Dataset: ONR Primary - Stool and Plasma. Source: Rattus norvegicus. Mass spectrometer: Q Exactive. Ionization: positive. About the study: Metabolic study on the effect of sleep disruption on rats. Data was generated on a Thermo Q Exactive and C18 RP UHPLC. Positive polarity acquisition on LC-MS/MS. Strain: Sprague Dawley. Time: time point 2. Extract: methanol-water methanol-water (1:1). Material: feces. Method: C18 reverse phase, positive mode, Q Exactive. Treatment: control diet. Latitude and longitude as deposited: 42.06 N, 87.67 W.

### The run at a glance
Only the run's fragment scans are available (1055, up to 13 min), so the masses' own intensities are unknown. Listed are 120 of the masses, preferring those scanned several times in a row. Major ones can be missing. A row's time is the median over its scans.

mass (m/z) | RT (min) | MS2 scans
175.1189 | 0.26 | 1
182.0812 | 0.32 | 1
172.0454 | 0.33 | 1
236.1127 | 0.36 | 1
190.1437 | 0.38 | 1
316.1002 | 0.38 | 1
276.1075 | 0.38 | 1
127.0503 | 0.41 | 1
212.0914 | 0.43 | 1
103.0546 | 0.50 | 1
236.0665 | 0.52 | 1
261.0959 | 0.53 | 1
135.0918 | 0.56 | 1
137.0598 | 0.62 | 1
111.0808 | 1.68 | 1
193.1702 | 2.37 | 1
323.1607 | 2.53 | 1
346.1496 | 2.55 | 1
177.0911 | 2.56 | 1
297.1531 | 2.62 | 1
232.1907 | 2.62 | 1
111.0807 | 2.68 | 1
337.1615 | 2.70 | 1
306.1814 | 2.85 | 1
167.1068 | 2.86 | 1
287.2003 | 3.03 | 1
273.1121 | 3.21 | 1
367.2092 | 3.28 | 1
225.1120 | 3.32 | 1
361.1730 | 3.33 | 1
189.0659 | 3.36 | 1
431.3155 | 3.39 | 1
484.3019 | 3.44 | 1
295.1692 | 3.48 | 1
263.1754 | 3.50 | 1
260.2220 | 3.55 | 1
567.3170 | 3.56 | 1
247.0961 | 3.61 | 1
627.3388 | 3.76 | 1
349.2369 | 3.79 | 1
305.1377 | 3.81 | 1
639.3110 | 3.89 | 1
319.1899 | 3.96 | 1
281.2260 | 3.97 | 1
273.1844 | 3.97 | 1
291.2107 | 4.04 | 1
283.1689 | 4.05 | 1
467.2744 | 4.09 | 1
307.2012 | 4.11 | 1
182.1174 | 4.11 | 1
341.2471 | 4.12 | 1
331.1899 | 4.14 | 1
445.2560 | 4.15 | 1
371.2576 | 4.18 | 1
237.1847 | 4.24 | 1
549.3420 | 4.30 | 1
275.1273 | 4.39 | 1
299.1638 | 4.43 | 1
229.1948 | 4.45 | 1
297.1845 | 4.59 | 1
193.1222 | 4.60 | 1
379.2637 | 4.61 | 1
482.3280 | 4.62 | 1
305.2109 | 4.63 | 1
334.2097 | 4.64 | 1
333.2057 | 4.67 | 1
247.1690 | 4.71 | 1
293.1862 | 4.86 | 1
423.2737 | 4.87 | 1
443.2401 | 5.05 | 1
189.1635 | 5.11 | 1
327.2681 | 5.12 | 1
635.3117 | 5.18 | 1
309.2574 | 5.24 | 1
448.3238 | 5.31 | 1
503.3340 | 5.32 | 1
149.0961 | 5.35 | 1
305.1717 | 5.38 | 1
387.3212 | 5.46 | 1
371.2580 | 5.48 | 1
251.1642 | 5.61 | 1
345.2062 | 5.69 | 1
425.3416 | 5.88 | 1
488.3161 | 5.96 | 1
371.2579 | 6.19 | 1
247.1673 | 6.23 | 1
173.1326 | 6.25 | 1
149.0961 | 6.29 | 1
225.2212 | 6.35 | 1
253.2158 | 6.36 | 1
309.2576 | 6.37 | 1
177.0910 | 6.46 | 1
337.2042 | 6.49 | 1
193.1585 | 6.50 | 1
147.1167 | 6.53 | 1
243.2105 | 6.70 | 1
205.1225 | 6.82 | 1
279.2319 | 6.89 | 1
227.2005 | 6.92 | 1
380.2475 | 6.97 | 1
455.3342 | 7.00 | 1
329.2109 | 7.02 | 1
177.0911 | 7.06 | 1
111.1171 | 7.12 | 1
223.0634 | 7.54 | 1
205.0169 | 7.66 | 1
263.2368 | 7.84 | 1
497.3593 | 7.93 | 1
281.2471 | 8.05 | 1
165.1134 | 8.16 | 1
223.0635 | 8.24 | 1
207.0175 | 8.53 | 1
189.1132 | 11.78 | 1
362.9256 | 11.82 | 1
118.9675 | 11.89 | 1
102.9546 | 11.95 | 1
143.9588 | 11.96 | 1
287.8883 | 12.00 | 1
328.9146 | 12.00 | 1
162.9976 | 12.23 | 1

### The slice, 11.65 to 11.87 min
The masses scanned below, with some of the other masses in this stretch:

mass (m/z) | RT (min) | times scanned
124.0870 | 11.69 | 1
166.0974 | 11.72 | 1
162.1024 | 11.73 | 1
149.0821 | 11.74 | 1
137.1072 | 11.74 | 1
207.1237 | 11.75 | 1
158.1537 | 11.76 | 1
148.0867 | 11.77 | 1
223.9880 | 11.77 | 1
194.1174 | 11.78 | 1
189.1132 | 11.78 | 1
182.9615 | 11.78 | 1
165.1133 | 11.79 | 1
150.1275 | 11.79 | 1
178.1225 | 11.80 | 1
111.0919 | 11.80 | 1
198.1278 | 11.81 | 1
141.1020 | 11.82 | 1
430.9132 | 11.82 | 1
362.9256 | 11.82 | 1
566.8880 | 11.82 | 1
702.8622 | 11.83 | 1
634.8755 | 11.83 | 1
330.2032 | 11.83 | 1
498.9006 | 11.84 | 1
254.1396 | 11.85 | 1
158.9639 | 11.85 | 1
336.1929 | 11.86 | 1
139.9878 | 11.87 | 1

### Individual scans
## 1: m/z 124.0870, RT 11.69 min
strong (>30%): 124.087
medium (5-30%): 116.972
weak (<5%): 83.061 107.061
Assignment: Composition C6H10N3+; not identified further.

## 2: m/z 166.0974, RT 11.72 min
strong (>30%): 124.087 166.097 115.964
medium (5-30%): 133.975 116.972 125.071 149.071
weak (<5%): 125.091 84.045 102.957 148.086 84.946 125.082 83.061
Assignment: Likely formula C8H11N3O ([M+H]+, ion C8H12N3O+). A better scan would help confirm this. (p = 0.82).
Peak assignments: 84.045 C4H6NO+ loss of C4H6N2 | 124.087 C6H10N3+ loss of C2H2O | 125.071 C6H9N2O+ loss of C2H3N | 149.071 C8H9N2O+ loss of NH3 | 166.097 C8H12N3O+ (precursor)
Chance of each structure for C8H11N3O [M+H]+: N-(2,5-dimethylpyrimidin-4-yl)acetamide, CC(=O)Nc1nc(C)ncc1C (in silico) (7%) | N-(4,6-dimethylpyrimidin-2-yl)acetamide, CC(=O)Nc1nc(C)cc(C)n1 (4%) | something else (89%)

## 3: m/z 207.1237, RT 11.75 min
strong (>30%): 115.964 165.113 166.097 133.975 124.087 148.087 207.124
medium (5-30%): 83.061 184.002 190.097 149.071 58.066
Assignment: Composition C10H15N4O+; not identified further. (p = 0.95).
Peak assignments: 58.066 C3H8N+ | 83.061 C4H7N2+ | 124.087 C6H10N3+ loss of C4H5NO | 148.087 C8H10N3+ loss of C2H5NO | 149.071 C8H9N2O+ loss of C2H6N2 | 165.113 C8H13N4+ loss of C2H2O | 166.097 C8H12N3O+ loss of C2H3N | 190.097 C10H12N3O+ loss of NH3 | 207.124 C10H15N4O+ (precursor)

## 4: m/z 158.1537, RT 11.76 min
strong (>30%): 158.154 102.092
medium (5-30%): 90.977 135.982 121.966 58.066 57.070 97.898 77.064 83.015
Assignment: Best ion formula, uncertain: C9H20NO+.

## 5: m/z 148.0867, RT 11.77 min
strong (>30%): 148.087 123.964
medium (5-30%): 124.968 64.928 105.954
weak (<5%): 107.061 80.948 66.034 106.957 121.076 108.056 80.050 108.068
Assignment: Best ion formula, uncertain: C8H10N3+.

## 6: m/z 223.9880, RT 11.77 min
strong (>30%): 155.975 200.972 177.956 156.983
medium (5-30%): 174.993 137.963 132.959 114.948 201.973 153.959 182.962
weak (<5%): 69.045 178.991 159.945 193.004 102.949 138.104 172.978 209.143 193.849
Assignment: Reads as inorganic or metal-containing ion. (p = 0.80)

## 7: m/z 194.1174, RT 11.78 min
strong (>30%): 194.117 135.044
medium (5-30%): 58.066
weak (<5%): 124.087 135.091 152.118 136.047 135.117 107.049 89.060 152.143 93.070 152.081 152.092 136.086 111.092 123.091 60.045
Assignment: [M]+ of C11H16NO2; best candidate, uncertain: (4-carboxyphenyl)methyl-trimethylazanium, C[N+](C)(C)Cc1ccc(C(=O)O)cc1. (p = 0.55).
Peak assignments: 58.066 C3H8N+ | 107.049 C7H7O+ loss of C4H9NO | 135.044 C8H7O2+ loss of C3H9N | 135.117 C10H15+ loss of CHNO2 | 194.117 C11H16NO2+ (precursor)
Chance of each structure for C11H16NO2 [M]+: (4-carboxyphenyl)methyl-trimethylazanium, C[N+](C)(C)Cc1ccc(C(=O)O)cc1 (55%) | (3-carboxyphenyl)methyl-trimethylazanium, C[N+](C)(C)Cc1cccc(C(=O)O)c1 (6%) | something else (39%)

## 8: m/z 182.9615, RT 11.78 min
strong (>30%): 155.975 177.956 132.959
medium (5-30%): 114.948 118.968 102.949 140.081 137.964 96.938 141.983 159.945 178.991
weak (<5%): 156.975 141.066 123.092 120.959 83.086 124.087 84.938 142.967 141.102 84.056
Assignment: Reads as inorganic or metal-containing ion. (p = 0.80)

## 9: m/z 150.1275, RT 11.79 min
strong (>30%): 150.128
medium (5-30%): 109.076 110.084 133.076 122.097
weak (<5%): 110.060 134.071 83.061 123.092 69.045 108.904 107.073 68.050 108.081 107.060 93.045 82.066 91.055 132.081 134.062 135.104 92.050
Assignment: Composition C10H16N+; not identified further.

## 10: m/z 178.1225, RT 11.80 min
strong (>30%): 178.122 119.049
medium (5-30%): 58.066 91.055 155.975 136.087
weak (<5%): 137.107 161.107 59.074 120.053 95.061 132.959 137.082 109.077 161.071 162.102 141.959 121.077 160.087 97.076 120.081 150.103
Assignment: Likely formula C11H16NO ([M]+, ion C11H16NO+). (p = 0.86).
Peak assignments: 58.066 C3H8N+ | 91.055 C7H7+ loss of C4H9NO | 119.049 C8H7O+ loss of C3H9N | 178.122 C11H16NO+ (precursor)
Chance of each structure for C11H16NO [M]+: trimethyl(phenacyl)azanium, C[N+](C)(C)CC(=O)c1ccccc1 (15%) | (2-formylphenyl)methyl-trimethylazanium, C[N+](C)(C)Cc1ccccc1C=O (13%) | (4-formylphenyl)methyl-trimethylazanium, C[N+](C)(C)Cc1ccc(C=O)cc1 (4%) | something else (68%)

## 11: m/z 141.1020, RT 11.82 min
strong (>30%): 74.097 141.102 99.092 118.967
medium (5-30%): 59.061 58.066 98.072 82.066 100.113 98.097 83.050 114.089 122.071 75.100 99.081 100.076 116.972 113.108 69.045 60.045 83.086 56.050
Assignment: Likely formula C7H12N2O ([M+H]+, ion C7H13N2O+). (p = 0.89).
Peak assignments: 56.050 C3H6N+ loss of C4H7NO | 58.066 C3H8N+ loss of C4H5NO | 59.061 C2H7N2+ loss of C5H6O | 60.045 C2H6NO+ loss of C5H7N | 69.045 C3H5N2+ loss of C4H8O | 74.097 C4H12N+ loss of C3HNO | 82.066 C5H8N+ loss of C2H5NO | 83.050 C5H7O+ loss of C2H6N2 | 83.086 C6H11+ loss of CH2N2O | 98.097 C6H12N+ loss of HNCO | 99.081 C6H11O+ loss of CH2N2 | 99.092 C5H11N2+ loss of C2H2O | 100.076 C5H10NO+ loss of C2H3N | 113.108 C6H13N2+ loss of CO | 141.102 C7H13N2O+ (precursor)

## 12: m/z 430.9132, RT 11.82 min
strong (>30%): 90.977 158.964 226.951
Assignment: Reads as salt cluster ion. (p = 0.84)

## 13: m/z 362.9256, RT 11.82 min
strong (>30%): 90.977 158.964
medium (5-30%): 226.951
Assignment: Reads as salt cluster ion. (p = 0.94)

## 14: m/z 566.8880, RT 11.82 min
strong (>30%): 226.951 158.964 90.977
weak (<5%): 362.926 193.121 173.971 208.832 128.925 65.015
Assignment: Reads as salt cluster ion. (p = 0.80)

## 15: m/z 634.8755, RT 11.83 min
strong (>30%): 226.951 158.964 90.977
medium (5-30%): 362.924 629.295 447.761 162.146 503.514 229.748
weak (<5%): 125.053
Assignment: Reads as salt cluster ion. (p = 0.80)

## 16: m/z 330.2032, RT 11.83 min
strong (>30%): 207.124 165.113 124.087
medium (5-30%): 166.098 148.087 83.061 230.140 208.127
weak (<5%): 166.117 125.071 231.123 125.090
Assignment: Best ion formula, uncertain: C16H24N7O+. Another ion of the same compound would help confirm this. (p = 0.53).
Peak assignments: 83.061 C4H7N2+ | 124.087 C6H10N3+ | 148.087 C8H10N3+ | 165.113 C8H13N4+ | 166.098 C8H12N3O+ | 207.124 C10H15N4O+ | 230.140 C12H16N5+

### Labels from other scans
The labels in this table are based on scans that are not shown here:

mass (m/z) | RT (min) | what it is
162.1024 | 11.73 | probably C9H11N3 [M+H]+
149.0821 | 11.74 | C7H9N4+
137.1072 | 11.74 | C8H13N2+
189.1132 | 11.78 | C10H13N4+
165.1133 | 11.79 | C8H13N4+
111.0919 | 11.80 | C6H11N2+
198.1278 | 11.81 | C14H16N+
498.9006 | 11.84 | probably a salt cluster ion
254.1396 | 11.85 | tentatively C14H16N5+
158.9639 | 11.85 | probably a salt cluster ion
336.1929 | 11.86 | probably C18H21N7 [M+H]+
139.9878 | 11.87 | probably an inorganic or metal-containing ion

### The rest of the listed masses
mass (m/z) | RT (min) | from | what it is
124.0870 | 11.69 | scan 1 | probably C6H10N3+
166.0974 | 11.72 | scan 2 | probably C8H11N3O [M+H]+
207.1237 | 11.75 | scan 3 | C10H15N4O+
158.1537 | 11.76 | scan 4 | tentatively C9H20NO+
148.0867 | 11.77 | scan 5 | tentatively C8H10N3+
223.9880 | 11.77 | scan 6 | probably an inorganic or metal-containing ion
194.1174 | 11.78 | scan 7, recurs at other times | tentatively (4-carboxyphenyl)methyl-trimethylazanium, C11H16NO2 [M]+, usually a lab contaminant (perhaps background, or a peak's tail)
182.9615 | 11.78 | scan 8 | probably an inorganic or metal-containing ion
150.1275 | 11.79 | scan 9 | probably C10H16N+
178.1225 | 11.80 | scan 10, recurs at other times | probably C11H16NO [M]+ (perhaps background, or a peak's tail)
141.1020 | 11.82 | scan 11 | probably C7H12N2O [M+H]+
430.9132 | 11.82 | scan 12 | probably a salt cluster ion
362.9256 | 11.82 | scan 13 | probably a salt cluster ion
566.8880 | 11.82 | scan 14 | probably a salt cluster ion
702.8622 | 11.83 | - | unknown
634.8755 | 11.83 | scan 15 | probably a salt cluster ion
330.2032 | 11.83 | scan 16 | tentatively C16H24N7O+